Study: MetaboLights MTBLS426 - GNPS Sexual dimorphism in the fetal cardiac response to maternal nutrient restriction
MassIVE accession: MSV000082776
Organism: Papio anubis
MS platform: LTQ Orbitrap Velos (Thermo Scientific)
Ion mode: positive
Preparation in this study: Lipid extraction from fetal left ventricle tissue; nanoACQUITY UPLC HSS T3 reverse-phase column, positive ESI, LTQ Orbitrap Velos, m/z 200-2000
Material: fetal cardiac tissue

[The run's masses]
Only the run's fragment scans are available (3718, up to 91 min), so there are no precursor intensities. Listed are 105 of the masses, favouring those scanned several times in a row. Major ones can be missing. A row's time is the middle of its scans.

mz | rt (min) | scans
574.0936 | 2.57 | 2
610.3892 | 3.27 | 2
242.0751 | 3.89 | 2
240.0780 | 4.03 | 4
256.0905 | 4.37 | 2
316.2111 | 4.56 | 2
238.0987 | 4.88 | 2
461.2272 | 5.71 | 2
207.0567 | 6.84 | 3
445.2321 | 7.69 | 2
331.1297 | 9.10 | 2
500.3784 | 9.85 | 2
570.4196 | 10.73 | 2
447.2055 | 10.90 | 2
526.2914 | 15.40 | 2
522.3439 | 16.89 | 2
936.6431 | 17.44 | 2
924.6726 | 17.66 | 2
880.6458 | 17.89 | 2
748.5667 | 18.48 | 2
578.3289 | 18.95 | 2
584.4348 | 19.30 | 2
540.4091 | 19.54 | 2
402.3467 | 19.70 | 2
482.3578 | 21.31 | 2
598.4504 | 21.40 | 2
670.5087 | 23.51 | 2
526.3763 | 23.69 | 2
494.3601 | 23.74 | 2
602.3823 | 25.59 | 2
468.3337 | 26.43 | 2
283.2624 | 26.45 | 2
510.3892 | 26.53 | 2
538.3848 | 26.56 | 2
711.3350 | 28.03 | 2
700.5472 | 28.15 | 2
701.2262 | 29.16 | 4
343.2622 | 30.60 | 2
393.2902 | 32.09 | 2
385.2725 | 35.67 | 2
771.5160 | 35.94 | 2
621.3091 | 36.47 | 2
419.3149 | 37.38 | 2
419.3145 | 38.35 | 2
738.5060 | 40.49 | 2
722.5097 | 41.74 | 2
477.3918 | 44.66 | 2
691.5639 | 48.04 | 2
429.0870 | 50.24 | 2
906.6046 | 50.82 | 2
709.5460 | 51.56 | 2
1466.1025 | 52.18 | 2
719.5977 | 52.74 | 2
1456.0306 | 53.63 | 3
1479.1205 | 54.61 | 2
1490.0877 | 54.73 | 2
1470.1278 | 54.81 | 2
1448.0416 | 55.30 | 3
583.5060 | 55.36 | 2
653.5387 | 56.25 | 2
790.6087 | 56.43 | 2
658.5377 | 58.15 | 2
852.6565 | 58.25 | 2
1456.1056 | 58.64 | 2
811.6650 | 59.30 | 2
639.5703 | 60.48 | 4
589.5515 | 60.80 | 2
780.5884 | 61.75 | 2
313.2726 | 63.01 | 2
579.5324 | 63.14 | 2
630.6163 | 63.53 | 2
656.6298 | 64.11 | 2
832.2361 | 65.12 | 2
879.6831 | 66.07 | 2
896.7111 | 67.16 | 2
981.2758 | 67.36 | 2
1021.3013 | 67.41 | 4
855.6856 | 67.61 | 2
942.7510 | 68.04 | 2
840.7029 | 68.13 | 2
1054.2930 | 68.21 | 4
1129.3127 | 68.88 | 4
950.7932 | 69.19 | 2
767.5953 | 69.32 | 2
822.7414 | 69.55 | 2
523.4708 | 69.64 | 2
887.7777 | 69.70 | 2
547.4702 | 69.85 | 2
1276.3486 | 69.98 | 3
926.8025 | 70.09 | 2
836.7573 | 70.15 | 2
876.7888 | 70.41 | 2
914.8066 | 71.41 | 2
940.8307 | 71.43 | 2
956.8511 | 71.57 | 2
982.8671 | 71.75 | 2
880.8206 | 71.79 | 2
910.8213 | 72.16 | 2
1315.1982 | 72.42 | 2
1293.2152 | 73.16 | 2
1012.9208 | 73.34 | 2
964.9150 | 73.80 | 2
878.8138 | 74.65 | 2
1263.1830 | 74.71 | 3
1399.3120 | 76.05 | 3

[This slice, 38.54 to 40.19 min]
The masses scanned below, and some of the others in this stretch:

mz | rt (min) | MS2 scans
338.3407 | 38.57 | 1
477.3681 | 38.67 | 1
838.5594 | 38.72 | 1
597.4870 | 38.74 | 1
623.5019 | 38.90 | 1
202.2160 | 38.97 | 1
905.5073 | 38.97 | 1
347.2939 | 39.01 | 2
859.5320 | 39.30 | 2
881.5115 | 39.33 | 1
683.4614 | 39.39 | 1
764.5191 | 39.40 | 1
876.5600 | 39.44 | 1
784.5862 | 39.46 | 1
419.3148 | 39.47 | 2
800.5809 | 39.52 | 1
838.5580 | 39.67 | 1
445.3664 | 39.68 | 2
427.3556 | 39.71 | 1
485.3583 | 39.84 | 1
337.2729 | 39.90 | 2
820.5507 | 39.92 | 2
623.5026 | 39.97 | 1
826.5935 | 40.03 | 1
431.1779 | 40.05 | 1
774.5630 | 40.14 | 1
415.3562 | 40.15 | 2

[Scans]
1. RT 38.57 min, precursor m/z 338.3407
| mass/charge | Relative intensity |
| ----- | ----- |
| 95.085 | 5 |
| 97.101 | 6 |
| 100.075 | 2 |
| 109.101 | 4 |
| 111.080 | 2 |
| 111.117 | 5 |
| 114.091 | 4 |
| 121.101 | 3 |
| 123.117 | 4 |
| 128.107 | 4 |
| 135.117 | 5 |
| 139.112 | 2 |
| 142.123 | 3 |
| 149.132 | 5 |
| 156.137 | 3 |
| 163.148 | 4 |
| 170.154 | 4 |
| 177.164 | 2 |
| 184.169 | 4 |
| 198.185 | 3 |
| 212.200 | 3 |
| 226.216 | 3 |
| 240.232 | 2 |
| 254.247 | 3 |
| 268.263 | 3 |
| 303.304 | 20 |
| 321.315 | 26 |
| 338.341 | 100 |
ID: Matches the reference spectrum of FA 22:1 amide: C22H43NO, ion [M+H]+. Compound class: fatty acid amide.

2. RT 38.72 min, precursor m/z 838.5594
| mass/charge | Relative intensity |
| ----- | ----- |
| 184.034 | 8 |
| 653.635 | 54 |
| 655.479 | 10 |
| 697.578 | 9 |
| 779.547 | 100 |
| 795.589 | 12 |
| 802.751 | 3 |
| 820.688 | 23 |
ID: Tentative composition C46H81NO10P+. A better scan would help confirm this.

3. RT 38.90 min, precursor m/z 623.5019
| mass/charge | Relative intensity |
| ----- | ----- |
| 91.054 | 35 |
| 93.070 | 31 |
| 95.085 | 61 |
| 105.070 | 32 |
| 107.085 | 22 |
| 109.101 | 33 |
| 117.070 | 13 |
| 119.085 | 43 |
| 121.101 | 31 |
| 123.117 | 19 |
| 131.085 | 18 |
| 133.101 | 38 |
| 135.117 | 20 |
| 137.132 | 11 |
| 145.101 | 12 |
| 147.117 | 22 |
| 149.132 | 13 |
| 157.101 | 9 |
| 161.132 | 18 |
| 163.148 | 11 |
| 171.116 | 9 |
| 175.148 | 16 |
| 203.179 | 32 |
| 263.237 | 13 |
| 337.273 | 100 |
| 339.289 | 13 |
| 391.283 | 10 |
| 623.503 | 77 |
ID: The ion is C41H67O4+. Class: Glycerolipids.

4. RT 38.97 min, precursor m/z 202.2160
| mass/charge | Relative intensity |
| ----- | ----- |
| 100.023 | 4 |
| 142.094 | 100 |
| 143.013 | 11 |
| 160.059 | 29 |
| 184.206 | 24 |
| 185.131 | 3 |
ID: Tentative composition C12H28NO+. Some main peaks are unassigned, so the spectrum may be mixed.

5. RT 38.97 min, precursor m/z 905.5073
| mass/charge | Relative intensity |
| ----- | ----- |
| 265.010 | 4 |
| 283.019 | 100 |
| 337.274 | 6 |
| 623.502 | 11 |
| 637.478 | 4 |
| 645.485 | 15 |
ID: [M+Na]+ of PI 38:6, C47H79O13P.

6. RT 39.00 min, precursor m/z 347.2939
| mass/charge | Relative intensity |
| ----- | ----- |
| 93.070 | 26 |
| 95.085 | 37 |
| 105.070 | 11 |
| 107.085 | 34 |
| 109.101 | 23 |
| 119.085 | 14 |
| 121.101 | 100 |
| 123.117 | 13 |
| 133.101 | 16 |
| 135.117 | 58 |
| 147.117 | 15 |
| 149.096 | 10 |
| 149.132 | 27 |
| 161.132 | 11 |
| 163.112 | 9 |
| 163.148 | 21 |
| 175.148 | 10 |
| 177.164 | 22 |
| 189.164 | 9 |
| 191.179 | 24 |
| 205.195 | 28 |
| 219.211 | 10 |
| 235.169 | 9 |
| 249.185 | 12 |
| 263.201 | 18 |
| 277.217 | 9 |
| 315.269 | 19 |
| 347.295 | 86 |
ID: Tentatively the lipid FA 22:4 methyl ester (C23H38O2, [M+H]+).

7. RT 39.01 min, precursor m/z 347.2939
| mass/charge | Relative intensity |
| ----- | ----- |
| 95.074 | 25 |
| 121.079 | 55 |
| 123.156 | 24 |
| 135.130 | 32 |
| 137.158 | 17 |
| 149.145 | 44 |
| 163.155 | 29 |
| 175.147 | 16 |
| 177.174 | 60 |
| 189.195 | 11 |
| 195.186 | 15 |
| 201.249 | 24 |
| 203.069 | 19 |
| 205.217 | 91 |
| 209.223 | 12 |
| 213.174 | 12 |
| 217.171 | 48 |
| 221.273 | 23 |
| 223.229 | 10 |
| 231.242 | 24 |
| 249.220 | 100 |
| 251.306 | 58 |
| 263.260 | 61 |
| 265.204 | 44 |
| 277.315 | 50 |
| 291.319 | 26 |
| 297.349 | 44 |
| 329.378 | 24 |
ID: Tentative composition C23H39O2+. Some main peaks are unassigned, so the spectrum may be mixed.

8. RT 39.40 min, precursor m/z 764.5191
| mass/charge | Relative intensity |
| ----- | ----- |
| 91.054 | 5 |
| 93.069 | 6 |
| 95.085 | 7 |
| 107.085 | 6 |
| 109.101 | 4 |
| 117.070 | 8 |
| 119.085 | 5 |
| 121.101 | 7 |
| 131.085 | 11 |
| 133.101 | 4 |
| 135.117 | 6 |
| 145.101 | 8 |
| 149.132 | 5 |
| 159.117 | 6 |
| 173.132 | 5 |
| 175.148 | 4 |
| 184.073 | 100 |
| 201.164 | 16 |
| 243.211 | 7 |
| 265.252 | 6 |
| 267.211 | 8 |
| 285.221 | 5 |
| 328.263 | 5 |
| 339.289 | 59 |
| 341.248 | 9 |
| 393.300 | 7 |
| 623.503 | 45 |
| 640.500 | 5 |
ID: The ion is C43H75NO8P+. Class: Glycerophospholipids.

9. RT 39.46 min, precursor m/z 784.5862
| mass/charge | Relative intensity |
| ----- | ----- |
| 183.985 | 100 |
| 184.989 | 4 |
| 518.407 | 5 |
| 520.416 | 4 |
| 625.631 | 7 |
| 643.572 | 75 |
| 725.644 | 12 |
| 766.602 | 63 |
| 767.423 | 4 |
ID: Tentative composition C44H83NO8P+. A better scan would help confirm this. Some main peaks are unassigned, so the spectrum may be mixed.

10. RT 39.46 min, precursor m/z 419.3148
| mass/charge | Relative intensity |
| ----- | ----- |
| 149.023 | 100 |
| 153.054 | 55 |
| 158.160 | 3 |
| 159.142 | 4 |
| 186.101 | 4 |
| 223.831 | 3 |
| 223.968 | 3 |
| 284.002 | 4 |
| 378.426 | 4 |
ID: Ion C26H43O4+, likely [M+H]+ of C26H42O4; structure open. Class: Benzene and substituted derivatives.
Ranked candidates for C26H42O4 [M+H]+: Diisononyl phthalate, CC(C)CCCCCCOC(=O)c1ccccc1C(=O)OCCCCCCC(C)C (0.17); Octyl decyl phthalate, CCCCCCCCCCOC(=O)c1ccccc1C(=O)OCCCCCCCC (0.05); 2-O-(5-methylhexyl) 1-O-undecyl benzene-1,2-dicarboxylate, CCCCCCCCCCCOC(=O)c1ccccc1C(=O)OCCCCC(C)C (0.04); 1-O-dodecyl 2-O-(4-methylpentyl) benzene-1,2-dicarboxylate, CCCCCCCCCCCCOC(=O)c1ccccc1C(=O)OCCCC(C)C (0.03); Dinonyl phthalate, CCCCCCCCCOC(=O)c1ccccc1C(=O)OCCCCCCCCC (0.03); not listed (0.68)

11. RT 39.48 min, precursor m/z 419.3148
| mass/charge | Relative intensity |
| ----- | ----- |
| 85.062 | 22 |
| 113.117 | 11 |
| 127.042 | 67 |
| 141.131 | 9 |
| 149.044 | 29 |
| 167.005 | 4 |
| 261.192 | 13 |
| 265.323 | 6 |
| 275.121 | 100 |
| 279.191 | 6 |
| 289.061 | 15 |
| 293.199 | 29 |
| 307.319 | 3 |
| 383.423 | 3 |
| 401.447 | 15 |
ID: The ion is C26H43O4+. A better scan would help confirm this. Some main peaks are unassigned, so the spectrum may be mixed.

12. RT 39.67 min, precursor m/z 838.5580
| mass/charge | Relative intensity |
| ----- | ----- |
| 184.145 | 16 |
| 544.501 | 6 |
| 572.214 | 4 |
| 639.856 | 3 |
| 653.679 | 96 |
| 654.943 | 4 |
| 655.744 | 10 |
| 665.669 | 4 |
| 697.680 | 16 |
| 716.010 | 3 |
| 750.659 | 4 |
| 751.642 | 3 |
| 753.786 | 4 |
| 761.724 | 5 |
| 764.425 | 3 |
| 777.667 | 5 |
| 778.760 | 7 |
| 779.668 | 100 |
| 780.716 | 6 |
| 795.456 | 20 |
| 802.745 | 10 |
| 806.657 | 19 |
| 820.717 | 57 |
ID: Tentative composition C46H81NO10P+. This ion alone may not settle the call. Some main peaks are unassigned, so the spectrum may be mixed.

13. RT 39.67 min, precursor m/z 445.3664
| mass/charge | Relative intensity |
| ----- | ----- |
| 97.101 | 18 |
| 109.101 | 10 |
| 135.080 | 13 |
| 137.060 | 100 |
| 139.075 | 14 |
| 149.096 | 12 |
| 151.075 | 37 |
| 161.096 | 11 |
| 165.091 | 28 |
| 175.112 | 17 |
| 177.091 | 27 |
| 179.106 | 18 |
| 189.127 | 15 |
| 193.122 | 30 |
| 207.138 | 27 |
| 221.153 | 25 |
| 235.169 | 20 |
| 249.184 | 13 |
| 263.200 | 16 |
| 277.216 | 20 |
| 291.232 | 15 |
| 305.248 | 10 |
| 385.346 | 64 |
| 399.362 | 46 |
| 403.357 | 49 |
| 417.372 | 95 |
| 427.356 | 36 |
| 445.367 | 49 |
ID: The ion is C29H49O3+. Class: Prenol lipids.

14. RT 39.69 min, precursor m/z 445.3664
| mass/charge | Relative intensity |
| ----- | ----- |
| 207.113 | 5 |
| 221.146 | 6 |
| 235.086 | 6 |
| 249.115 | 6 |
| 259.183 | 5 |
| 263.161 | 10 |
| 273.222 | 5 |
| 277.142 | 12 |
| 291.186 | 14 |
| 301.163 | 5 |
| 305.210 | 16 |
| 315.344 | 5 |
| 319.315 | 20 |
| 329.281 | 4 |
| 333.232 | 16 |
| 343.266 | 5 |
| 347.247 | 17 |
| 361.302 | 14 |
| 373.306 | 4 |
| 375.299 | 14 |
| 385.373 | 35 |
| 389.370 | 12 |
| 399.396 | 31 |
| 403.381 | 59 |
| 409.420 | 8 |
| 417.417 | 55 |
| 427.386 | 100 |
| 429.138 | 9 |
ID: The ion is C29H49O3+. A better scan would help confirm this. Some main peaks are unassigned, so the spectrum may be mixed.

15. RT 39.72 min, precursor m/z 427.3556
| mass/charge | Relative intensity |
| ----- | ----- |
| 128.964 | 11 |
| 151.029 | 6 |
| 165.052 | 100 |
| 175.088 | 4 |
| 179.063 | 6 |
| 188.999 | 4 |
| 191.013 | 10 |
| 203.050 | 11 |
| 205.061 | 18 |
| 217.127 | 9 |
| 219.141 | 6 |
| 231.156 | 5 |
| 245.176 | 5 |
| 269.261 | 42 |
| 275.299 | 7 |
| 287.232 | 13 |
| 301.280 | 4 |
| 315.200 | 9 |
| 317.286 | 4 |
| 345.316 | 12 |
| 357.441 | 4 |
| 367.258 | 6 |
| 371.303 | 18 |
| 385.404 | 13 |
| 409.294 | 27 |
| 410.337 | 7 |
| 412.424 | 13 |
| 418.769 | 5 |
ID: Tentative composition C29H47O2+. Some main peaks are unassigned, so the spectrum may be mixed.

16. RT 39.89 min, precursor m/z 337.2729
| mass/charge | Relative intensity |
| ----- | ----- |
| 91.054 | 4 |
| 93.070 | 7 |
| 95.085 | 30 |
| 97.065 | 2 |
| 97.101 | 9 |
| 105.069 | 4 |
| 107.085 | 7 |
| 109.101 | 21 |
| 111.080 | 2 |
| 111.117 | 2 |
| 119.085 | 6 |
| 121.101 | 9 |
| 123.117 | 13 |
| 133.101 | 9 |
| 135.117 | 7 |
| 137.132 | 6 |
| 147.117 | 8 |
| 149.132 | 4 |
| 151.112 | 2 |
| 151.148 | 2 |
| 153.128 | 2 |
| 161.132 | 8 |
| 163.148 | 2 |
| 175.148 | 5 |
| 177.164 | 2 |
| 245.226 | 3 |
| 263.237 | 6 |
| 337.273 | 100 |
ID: Likely the lipid MG 18:2 (C21H38O4, [M+H-H2O]+).

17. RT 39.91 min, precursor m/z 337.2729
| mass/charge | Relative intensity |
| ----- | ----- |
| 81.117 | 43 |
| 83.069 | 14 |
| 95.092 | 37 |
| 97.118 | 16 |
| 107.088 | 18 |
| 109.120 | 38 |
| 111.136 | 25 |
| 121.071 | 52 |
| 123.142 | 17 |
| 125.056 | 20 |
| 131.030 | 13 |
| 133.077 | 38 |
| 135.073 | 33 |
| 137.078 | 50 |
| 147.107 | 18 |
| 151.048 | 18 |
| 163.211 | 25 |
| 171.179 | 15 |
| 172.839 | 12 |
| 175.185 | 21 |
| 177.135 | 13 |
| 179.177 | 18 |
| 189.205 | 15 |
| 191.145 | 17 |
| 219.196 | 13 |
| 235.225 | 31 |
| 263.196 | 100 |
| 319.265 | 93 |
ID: Tentative composition C21H37O3+. Some main peaks are unassigned, so the spectrum may be mixed.

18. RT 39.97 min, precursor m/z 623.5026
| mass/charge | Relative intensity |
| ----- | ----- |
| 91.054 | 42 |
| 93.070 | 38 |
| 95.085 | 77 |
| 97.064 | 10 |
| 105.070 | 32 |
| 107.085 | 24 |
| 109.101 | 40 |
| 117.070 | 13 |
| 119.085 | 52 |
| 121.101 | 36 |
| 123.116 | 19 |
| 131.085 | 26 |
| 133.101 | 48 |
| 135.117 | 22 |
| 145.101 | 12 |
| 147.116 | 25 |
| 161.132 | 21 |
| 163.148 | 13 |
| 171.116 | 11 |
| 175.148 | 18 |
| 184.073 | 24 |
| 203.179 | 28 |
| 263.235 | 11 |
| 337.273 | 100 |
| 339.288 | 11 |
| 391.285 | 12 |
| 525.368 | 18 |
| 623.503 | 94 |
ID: Ion C41H67O4+, likely [M+H-H2O]+ of C41H68O5; structure open. Class: Glycerolipids.

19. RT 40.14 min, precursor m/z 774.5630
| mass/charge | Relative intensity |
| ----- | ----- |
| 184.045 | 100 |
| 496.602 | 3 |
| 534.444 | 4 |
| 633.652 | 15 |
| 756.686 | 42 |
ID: Tentative composition C42H81NO9P+.

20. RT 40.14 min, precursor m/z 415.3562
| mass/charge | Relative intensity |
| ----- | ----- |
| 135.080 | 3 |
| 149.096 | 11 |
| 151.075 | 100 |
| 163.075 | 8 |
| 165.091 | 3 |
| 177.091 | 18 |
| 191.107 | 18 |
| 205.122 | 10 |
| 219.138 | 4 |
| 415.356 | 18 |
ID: The ion is C28H47O2+.

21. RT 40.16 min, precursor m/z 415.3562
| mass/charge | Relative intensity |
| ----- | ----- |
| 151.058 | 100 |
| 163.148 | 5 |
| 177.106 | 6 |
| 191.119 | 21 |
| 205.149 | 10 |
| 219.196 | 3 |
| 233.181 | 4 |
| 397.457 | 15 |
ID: The ion is C28H47O2+. A better scan would help confirm this. Some main peaks are unassigned, so the spectrum may be mixed.

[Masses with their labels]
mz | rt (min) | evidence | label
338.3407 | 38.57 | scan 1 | putatively FA 22:1 amide, C22H43NO [M+H]+, usually a lab contaminant
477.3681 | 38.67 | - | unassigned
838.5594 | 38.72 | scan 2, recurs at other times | tentatively C46H81NO10P+ (perhaps background, or a peak's tail)
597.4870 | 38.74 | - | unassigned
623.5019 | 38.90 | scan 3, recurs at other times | C41H67O4+ (perhaps background, or a peak's tail)
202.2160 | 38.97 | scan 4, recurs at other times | tentatively C12H28NO+ (the spectrum may be mixed) (perhaps background, or a peak's tail)
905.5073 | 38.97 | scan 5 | PI 38:6, C47H79O13P [M+Na]+
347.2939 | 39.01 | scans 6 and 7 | tentatively FA 22:4 methyl ester, C23H38O2 [M+H]+
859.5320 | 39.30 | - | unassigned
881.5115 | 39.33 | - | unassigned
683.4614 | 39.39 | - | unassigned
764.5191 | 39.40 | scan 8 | C43H75NO8P+
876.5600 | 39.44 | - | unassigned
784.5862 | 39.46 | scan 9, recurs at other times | tentatively C44H83NO8P+ (the spectrum may be mixed) (perhaps background, or a peak's tail)
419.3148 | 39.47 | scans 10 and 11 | probably C26H42O4 [M+H]+
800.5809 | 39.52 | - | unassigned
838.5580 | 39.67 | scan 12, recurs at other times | tentatively C46H81NO10P+ (the spectrum may be mixed) (perhaps background, or a peak's tail)
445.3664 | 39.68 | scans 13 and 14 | C29H49O3+
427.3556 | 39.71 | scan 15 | tentatively C29H47O2+ (the spectrum may be mixed)
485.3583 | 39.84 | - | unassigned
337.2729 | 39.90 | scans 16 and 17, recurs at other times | likely MG 18:2, C21H38O4 [M+H-H2O]+ (perhaps background, or a peak's tail)
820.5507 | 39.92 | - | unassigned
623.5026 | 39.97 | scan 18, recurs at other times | probably C41H68O5 [M+H-H2O]+ (perhaps background, or a peak's tail)
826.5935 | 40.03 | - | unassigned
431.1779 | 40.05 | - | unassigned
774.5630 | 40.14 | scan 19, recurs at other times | tentatively C42H81NO9P+ (perhaps background, or a peak's tail)
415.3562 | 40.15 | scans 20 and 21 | C28H47O2+